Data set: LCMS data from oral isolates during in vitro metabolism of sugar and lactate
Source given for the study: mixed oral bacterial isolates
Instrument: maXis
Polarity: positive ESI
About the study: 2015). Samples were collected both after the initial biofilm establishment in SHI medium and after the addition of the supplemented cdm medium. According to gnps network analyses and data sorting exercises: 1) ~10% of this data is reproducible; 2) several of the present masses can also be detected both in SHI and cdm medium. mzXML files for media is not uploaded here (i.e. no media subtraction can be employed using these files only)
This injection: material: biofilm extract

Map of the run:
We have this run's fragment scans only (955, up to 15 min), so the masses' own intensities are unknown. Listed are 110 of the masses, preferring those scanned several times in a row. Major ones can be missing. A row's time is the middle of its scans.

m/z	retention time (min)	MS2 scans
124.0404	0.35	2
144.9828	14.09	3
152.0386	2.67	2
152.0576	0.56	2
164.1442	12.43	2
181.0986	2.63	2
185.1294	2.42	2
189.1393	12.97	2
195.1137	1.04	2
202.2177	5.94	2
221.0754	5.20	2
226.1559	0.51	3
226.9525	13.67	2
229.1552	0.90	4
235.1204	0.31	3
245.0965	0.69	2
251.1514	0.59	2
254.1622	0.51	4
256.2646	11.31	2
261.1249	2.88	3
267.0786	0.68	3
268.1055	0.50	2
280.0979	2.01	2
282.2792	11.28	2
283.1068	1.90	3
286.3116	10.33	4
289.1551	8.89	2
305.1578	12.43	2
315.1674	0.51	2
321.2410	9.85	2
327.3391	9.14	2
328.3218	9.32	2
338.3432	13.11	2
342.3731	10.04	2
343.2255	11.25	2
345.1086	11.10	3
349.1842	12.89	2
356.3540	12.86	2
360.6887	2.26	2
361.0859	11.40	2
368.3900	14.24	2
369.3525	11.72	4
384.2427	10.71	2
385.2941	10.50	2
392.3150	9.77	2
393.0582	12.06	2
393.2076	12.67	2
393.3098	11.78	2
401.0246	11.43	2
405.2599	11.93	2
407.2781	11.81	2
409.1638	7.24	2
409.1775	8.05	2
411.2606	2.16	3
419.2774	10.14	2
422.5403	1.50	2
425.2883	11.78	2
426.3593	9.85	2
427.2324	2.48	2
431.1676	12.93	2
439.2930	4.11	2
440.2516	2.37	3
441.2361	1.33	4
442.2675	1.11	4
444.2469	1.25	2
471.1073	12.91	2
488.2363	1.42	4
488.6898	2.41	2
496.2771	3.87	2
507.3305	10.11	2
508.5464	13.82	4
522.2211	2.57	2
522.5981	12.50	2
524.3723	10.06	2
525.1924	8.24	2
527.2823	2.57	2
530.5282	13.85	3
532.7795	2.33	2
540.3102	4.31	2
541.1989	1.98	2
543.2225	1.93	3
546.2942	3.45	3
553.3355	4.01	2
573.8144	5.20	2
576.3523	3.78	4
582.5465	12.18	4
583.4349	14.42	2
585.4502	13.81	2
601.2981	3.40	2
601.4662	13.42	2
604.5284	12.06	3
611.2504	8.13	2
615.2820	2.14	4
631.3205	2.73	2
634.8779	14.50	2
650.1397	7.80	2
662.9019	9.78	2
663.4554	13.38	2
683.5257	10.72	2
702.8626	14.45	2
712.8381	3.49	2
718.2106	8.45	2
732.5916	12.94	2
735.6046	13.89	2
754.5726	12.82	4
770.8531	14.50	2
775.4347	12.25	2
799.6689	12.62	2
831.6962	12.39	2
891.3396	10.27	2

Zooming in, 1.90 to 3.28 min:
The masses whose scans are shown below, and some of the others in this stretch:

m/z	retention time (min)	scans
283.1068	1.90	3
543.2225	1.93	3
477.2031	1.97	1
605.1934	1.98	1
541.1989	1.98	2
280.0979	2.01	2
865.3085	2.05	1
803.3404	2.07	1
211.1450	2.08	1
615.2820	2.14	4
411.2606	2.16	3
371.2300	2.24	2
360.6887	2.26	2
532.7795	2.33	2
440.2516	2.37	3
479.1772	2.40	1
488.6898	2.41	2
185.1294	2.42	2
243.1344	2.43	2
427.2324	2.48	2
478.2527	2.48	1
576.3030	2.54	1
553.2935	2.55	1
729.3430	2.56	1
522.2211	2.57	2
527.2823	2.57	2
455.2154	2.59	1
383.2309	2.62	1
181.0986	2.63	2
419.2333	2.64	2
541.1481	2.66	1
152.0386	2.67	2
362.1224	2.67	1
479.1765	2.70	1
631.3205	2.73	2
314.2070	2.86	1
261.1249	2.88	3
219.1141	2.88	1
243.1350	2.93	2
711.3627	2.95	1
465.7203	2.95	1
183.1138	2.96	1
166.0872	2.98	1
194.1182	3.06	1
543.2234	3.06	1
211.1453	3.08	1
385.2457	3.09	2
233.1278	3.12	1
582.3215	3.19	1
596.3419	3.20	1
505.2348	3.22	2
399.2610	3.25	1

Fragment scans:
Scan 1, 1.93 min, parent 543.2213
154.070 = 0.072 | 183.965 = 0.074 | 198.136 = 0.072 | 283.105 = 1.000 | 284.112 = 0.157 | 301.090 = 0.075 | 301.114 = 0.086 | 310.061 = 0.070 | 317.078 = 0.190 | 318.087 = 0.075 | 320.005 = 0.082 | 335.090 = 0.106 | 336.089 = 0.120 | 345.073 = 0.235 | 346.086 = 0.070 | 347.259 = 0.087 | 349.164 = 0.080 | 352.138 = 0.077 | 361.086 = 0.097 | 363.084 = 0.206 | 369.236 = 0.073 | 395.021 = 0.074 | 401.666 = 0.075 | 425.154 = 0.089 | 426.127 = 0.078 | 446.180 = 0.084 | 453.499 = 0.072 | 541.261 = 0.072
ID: The ion is C28H32N4NaO6+. This scan alone may not settle the call. Estimated probability 0.96.
Annotated peaks:
  154.070: C4H12NO5+
  310.061: C17H9N3NaO2+
  369.236: C26H29N2+ (C2H3N2NaO6 lost)
  426.127: C24H21NNaO5+ (C4H11N3O lost)

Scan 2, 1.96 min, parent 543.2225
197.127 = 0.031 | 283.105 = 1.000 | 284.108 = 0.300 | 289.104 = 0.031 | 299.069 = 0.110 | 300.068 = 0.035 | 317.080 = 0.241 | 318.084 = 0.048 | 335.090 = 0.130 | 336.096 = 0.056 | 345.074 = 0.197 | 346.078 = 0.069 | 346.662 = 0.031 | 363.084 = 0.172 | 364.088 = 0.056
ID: The ion is C28H32N4NaO6+. Estimated probability 0.98. Likely class: Carboxylic acids and derivatives.

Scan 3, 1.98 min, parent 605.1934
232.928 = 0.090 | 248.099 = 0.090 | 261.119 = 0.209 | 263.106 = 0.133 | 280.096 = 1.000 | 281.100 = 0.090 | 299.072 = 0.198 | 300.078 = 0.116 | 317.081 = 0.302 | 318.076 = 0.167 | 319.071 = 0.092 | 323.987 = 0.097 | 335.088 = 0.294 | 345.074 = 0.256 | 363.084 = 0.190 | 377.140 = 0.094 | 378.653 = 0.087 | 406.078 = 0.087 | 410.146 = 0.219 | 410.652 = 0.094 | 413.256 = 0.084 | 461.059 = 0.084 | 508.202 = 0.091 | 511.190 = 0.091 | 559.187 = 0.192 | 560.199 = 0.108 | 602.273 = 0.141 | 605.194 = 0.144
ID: Precursor loses CH2O2 to 559.187. Tentative formulas, best first: C26H39O12P2+, score 0.12. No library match.

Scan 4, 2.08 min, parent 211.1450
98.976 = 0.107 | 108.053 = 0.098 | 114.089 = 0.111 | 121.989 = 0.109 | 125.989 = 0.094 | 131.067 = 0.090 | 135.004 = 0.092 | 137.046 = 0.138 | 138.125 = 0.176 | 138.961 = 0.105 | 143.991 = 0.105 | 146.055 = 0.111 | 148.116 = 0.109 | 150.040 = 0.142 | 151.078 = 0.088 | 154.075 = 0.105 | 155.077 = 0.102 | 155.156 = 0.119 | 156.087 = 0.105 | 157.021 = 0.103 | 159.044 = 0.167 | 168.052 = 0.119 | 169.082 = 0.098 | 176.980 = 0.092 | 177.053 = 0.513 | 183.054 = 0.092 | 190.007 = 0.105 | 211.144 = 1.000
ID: Tentative composition C11H19N2O2+. This scan alone may not settle the call. Much of the strong signal is not assigned to this ion.

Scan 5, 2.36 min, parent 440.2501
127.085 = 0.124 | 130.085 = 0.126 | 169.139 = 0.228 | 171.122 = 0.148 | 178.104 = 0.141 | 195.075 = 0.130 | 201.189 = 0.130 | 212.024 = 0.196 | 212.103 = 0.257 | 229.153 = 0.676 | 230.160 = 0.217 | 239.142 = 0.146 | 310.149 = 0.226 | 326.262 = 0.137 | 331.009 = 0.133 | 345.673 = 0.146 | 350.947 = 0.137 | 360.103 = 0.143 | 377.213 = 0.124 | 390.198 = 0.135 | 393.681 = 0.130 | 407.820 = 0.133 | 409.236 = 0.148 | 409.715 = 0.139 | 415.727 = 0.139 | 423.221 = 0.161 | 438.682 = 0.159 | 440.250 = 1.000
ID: Likely formula C20H33N5O6 ([M+H]+, ion C20H34N5O6+). This scan alone may not settle the call. Estimated probability 0.78.
Annotated peaks:
  127.085: C6H11N2O+
  171.122: C7H15N4O+
  212.103: C9H14N3O3+
  229.153: C11H21N2O3+
  230.160: C9H20N5O2+
  239.142: C17H19O+
  310.149: C13H20N5O4+ (C7H14O2 lost)
  377.213: C19H29N4O4+ (CH5NO2 lost)
  423.221: C20H31N4O6+ (NH3 lost)
  440.250: precursor

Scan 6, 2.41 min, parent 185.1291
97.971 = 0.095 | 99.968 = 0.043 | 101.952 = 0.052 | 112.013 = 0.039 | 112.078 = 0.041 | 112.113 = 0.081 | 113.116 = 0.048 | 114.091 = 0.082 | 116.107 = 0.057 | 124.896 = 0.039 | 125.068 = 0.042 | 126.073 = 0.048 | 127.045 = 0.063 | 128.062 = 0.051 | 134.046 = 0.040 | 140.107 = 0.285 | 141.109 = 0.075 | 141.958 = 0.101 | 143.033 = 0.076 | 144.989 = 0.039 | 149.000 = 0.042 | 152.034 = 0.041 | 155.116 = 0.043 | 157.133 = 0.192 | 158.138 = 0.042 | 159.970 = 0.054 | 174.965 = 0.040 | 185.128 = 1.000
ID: Tentative composition C9H17N2O2+.

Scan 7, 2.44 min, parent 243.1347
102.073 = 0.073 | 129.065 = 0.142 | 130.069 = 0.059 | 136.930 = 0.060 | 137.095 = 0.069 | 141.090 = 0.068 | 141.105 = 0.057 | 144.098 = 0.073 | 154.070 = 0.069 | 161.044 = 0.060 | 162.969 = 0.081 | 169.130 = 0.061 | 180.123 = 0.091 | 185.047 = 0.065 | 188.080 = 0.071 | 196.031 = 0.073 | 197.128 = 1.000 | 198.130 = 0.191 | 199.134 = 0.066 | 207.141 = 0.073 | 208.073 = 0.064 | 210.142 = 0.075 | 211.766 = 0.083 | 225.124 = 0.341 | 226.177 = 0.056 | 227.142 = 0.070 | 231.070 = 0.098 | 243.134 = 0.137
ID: Likely formula C11H18N2O4 ([M+H]+, ion C11H19N2O4+). Estimated probability 0.73.
Annotated peaks:
  129.065: C5H9N2O2+ (C6H10O2 lost)
  137.095: C9H13O+ (C2H6N2O3 lost)
  141.090: C8H13O2+ (C3H6N2O2 lost)
  197.128: C10H17N2O2+ (CH2O2 lost)
  225.124: C11H17N2O3+ (H2O lost)
  243.134: precursor

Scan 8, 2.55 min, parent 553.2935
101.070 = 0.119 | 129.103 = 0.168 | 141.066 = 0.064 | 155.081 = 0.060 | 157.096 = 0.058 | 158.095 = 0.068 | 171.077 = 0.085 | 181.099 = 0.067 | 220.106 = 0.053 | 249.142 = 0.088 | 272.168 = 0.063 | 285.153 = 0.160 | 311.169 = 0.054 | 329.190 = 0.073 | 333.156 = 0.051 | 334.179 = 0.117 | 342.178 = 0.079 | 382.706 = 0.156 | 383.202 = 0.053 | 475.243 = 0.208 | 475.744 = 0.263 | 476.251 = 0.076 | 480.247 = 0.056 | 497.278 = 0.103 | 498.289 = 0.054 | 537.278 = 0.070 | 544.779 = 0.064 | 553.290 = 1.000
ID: Precursor loses C6H6 to 475.243. Fragments with one fitting formula: 101.070 C4H9N2O+. Formula: undetermined. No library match.

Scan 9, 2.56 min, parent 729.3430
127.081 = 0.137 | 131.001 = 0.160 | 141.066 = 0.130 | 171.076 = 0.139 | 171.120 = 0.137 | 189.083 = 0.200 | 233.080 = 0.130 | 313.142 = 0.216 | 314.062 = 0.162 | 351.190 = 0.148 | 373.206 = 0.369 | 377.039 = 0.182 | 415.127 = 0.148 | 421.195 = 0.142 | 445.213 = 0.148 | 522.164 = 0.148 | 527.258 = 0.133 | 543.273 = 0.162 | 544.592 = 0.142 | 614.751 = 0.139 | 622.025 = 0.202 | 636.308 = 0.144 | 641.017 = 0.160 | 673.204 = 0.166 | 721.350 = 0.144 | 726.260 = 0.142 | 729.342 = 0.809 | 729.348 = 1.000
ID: Tentative composition C30H49N8O13+. The call may need more than this one scan. Estimated probability 0.54.
Annotated peaks:
  141.066: C6H9N2O2+
  171.076: C7H11N2O3+
  636.308: C26H46N5O13+ (C4H3N3 lost)
  729.342: precursor
  729.348: precursor

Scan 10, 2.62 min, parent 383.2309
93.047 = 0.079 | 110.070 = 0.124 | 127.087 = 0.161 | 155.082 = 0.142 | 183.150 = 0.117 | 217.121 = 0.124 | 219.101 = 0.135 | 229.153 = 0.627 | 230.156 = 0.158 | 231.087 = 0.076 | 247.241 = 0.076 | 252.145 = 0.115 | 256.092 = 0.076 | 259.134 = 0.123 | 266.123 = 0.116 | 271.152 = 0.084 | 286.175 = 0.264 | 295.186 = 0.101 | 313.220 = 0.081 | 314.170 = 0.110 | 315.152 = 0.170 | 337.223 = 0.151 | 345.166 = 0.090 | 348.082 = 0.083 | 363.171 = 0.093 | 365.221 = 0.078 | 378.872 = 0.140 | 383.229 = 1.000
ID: Likely formula C18H30N4O5 ([M+H]+, ion C18H31N4O5+). Estimated probability 0.82.
Annotated peaks:
  110.070: C5H8N3+
  127.087: C6H11N2O+
  155.082: C7H11N2O2+
  183.150: C10H19N2O+
  217.121: C14H17O2+ (C4H14N4O3 lost)
  219.101: C13H15O3+ (C5H16N4O2 lost)
  229.153: C11H21N2O3+ (C7H10N2O2 lost)
  256.092: C10H14N3O5+ (C8H17N lost)
  259.134: C16H19O3+
  286.175: C13H24N3O4+ (C5H7NO lost)
  313.220: C15H29N4O3+ (C3H2O2 lost)
  314.170: C14H24N3O5+ (C4H7N lost)
  337.223: C17H29N4O3+ (CH2O2 lost)
  365.221: C18H29N4O4+ (H2O lost)
  383.229: precursor
Ranked candidates for C18H30N4O5 [M+H]+:
  CCC(C)C(NC(=O)C1CCCN1C(=O)CNC(=O)C1CCCN1)C(=O)O (in silico) 5%
  CC(C)CC(NC(=O)C1CCCN1C(=O)CNC(=O)C1CCCN1)C(=O)O (in silico) 5%
  none of these 90%

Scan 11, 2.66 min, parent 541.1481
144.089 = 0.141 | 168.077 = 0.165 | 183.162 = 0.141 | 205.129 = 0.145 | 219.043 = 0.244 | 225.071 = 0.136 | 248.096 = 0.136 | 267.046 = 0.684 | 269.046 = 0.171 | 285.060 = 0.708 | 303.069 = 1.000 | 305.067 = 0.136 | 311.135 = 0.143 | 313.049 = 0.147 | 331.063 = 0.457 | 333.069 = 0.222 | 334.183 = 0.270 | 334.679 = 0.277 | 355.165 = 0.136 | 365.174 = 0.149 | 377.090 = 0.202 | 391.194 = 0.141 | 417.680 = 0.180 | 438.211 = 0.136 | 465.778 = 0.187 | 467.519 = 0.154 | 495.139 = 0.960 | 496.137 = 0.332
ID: Precursor loses CH2O2 to 495.139. Tentative formulas, best first: C26H25N2O11+, score 0.16; C27H29N2O6S2+, score 0.10. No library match.

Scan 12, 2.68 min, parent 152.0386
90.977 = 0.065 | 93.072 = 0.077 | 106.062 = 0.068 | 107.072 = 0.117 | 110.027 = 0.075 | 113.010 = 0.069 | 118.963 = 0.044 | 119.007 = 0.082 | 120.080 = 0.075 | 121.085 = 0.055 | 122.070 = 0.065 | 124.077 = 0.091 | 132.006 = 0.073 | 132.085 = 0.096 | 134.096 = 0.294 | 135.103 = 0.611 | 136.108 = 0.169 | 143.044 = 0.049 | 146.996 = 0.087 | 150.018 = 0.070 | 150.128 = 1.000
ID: Formula: undetermined. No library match.

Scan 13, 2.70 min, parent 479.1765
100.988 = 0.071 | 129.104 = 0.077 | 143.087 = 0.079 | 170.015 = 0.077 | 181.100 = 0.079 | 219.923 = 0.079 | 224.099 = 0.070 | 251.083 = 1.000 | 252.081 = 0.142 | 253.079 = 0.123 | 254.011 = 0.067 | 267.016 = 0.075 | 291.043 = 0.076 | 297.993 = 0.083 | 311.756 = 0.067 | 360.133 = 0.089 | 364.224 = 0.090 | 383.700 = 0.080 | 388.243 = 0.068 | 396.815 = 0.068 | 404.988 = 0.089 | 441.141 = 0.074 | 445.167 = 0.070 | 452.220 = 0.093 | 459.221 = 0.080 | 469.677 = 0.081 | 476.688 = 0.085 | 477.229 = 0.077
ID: [2M+Na]+ of C10H16N2O2S; a weak lead is cyclo(methionylpropyl), CSCCC1NC(=O)C2CCCN2C1=O or something close to it. Another ion of the same compound would help confirm this. Estimated probability 0.54.
Annotated peaks:
  100.988: C3HO4+
  129.104: C6H13N2O+
  143.087: C8H15S+
  224.099: C8H15N3NaO3+

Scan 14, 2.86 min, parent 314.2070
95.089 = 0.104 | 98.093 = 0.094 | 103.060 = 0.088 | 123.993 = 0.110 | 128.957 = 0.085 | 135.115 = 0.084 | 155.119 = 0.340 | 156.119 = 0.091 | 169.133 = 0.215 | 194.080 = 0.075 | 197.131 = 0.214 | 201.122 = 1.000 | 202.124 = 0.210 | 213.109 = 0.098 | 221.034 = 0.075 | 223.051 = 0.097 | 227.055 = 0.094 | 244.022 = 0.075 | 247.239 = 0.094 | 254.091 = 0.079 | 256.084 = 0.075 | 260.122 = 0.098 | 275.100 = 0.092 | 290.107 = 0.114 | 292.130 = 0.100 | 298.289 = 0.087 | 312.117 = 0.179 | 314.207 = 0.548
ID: Tentative composition C15H28N3O4+. This scan alone may not settle the call. Estimated probability 0.86.
Annotated peaks:
  135.115: C10H15+ (C5H13N3O4 lost)
  155.119: C8H15N2O+ (C7H13NO3 lost)
  169.133: C9H17N2O+ (C6H11NO3 lost)
  201.122: C9H17N2O3+ (C6H11NO lost)
  314.207: precursor
Ranked candidates for C15H27N3O4 [M+H]+:
  CC(C)CC(N)C(=O)N1CCC(C(=O)NC(C)C(=O)O)CC1 15%
  none of these 85%

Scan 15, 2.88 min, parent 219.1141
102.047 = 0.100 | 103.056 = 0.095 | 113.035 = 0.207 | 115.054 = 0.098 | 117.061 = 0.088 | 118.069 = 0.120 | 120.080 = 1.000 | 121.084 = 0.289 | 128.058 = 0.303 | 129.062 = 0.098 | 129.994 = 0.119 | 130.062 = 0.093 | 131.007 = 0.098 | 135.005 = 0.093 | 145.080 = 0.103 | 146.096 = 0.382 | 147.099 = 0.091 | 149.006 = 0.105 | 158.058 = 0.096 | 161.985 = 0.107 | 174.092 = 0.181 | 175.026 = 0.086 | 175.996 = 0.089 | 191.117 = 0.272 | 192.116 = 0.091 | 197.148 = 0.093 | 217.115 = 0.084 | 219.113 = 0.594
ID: Likely formula C12H14N2O2 ([M+H]+, ion C12H15N2O2+). Estimated probability 0.79.
Annotated peaks:
  113.035: C4H5N2O2+ (C8H10 lost)
  115.054: C9H7+ (C3H8N2O2 lost)
  120.080: C8H10N+ (C4H5NO2 lost)
  146.096: C10H12N+ (C2H3NO2 lost)
  174.092: C11H12NO+ (CH3NO lost)
  191.117: C11H15N2O+ (CO lost)
  219.113: precursor

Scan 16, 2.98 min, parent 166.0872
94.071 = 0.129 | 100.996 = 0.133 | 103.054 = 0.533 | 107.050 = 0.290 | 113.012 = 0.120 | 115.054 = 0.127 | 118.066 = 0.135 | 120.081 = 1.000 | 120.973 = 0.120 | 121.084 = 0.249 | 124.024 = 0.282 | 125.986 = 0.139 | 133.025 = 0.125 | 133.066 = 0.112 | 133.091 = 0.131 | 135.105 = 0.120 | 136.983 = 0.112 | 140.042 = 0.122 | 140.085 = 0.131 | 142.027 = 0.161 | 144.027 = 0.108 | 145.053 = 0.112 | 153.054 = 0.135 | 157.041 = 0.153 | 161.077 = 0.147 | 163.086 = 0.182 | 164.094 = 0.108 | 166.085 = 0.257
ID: Likely formula C9H11NO2 ([M+H]+, ion C9H12NO2+). Much of the strong signal is not assigned to this ion.

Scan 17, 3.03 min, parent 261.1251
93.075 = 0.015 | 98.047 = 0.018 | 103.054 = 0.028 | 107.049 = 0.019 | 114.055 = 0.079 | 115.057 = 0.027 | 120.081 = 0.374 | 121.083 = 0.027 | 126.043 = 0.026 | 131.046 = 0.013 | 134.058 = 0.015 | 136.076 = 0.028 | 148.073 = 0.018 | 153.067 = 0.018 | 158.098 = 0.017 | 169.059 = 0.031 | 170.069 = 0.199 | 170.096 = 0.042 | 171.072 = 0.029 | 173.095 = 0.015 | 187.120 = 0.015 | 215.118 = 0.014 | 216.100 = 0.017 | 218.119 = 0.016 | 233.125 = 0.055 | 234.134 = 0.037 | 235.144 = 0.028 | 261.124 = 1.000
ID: Level 3: C14H16N2O3 | [M+H]+ | cyclo(Phe-4-Hyp) or isomer | O=C1NC(Cc2ccccc2)C(=O)N2CC(O)CC12.
Annotated peaks:
  103.054: C8H7+ (C6H10N2O3 lost)
  114.055: C5H8NO2+ (C9H9NO lost)
  120.081: C8H10N+ (C6H7NO3 lost)
  131.046: C4H7N2O3+ (C10H10 lost)
  215.118: C13H15N2O+ (CH2O2 lost)
  233.125: C13H17N2O2+ (CO lost)
  261.124: precursor

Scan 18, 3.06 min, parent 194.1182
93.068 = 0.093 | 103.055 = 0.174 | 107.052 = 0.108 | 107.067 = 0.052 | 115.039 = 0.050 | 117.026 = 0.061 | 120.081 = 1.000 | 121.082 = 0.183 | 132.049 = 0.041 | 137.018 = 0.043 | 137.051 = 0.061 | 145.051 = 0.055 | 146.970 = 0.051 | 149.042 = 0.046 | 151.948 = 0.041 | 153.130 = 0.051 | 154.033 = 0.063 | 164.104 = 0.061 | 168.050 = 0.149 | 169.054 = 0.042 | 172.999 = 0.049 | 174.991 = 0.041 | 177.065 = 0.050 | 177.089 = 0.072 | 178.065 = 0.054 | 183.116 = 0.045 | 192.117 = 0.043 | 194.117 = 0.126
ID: Likely formula C11H15NO2 ([M+H]+, ion C11H16NO2+). Estimated probability 0.85.
Annotated peaks:
  103.055: C8H7+ (C3H9NO2 lost)
  120.081: C8H10N+ (C3H6O2 lost)
  177.089: C11H13O2+ (NH3 lost)
  194.117: precursor
Ranked candidates for C11H15NO2 [M+H]+:
  Ethyl L-phenylalanate, CCOC(=O)C(N)Cc1ccccc1 38%
  none of these 62%

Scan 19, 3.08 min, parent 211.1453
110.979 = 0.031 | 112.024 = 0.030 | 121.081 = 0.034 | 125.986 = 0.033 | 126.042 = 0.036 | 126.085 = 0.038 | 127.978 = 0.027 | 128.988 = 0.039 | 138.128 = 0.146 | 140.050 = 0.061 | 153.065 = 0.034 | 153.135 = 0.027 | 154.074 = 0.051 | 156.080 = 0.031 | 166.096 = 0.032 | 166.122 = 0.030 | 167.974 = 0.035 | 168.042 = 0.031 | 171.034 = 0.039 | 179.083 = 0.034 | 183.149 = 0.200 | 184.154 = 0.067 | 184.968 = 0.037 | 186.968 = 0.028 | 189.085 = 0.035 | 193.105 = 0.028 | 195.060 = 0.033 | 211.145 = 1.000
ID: [M+H]+ of C11H18N2O2; a weak lead is Cyclo(proline-leucine), CC(C)CC1NC(=O)C2CCCN2C1=O or something close to it.

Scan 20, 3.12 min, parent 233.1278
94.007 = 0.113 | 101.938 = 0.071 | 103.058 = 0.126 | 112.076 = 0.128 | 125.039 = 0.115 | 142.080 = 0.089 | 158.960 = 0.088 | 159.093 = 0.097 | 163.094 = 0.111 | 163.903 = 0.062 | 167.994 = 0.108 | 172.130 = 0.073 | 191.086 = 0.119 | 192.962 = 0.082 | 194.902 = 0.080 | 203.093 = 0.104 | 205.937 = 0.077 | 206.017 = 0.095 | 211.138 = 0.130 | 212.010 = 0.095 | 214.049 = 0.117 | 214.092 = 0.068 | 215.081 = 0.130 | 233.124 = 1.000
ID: Elutes with scan 19, and together they fit one molecule, C11H18N2O2, as [M+H]+ there and [M+Na]+ here. So this ion is probably C11H18N2NaO2+.

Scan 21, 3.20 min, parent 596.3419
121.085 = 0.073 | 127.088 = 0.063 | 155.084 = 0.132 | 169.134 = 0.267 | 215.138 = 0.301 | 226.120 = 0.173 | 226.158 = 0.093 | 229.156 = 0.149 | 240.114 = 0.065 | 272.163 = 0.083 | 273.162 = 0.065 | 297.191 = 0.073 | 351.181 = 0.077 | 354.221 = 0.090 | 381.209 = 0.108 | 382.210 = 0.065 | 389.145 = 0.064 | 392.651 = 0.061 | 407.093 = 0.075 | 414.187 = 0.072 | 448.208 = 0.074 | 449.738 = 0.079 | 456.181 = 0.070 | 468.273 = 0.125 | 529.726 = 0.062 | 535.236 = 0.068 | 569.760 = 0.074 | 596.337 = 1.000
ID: Fragments with one fitting formula: 121.085 C5H13O3+. Formula: undetermined. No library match.

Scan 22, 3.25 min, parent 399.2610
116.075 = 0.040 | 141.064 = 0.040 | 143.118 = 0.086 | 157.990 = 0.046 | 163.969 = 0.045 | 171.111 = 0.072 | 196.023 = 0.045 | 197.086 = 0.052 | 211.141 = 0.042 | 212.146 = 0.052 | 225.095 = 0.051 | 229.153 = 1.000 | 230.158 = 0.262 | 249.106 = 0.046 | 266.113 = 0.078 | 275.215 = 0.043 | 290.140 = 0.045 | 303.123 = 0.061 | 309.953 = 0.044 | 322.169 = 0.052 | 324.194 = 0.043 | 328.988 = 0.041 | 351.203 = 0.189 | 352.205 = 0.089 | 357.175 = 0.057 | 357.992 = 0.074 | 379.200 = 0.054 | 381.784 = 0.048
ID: Likely formula C19H34N4O5 ([M+H]+, ion C19H35N4O5+). Estimated probability 0.86.
Annotated peaks:
  141.064: C6H9N2O2+
  143.118: C7H15N2O+
  171.111: C8H15N2O2+
  196.023: C8H6NO5+
  197.086: C4H13N4O5+
  229.153: C11H21N2O3+ (C8H14N2O2 lost)
  351.203: C17H27N4O4+
Ranked candidates for C19H34N4O5 [M+H]+:
  CCC(C)C(NC(=O)C1CCCN1C(=O)C(NC(=O)C(C)N)C(C)C)C(=O)O 20%
  CCC(C)C(NC(=O)C1CCCN1C(=O)C(NC(=O)CN)C(C)CC)C(=O)O (in silico) 3%
  none of these 77%

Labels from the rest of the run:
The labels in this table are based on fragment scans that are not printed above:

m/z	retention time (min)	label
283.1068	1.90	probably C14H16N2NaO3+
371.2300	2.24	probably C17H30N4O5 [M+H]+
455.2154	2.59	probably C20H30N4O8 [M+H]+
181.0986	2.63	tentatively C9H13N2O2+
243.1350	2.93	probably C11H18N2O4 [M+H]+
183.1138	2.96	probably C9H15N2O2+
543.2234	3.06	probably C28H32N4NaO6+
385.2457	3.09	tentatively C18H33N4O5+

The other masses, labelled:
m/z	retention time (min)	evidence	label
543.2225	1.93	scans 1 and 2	probably C28H32N4NaO6+
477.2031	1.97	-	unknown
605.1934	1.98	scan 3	unknown
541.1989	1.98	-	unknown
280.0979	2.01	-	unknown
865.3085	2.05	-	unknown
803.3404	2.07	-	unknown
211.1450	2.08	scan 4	tentatively C11H19N2O2+ (the spectrum may be mixed)
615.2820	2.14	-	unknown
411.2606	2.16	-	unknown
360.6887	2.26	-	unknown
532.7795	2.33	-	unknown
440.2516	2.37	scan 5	probably C20H33N5O6 [M+H]+
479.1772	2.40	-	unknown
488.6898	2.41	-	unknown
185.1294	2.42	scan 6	tentatively C9H17N2O2+
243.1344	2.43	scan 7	probably C11H18N2O4 [M+H]+
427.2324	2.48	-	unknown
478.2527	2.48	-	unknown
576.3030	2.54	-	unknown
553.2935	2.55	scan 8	unknown
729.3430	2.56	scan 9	tentatively C30H49N8O13+
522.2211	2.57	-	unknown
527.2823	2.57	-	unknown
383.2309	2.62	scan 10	probably C18H30N4O5 [M+H]+
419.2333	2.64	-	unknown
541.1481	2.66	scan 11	unknown
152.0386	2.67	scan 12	unknown
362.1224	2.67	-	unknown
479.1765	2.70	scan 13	tentatively cyclo(methionylpropyl) or an isomer, C10H16N2O2S [2M+Na]+
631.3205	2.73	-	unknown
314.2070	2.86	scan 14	tentatively C15H28N3O4+
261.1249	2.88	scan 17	tentatively cyclo(Phe-4-Hyp) or an isomer, C14H16N2O3 [M+H]+
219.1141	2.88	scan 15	probably C12H14N2O2 [M+H]+
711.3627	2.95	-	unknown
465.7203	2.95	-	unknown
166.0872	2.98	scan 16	probably C9H11NO2 [M+H]+ (the spectrum may be mixed)
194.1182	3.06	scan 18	probably C11H15NO2 [M+H]+
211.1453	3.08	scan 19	tentatively Cyclo(proline-leucine) or an isomer, C11H18N2O2 [M+H]+
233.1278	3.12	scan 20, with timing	probably [M+Na]+ of the molecule that gives 211.1453 (tentatively Cyclo(proline-leucine) or an isomer)
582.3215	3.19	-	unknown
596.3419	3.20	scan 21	unknown
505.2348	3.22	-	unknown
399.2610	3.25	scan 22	probably C19H34N4O5 [M+H]+

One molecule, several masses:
- At 3.08 min, 2 masses probably come from one molecule, tentatively Cyclo(proline-leucine) or an isomer (C11H18N2O2): 211.1453 [M+H]+ and 233.1278 [M+Na]+.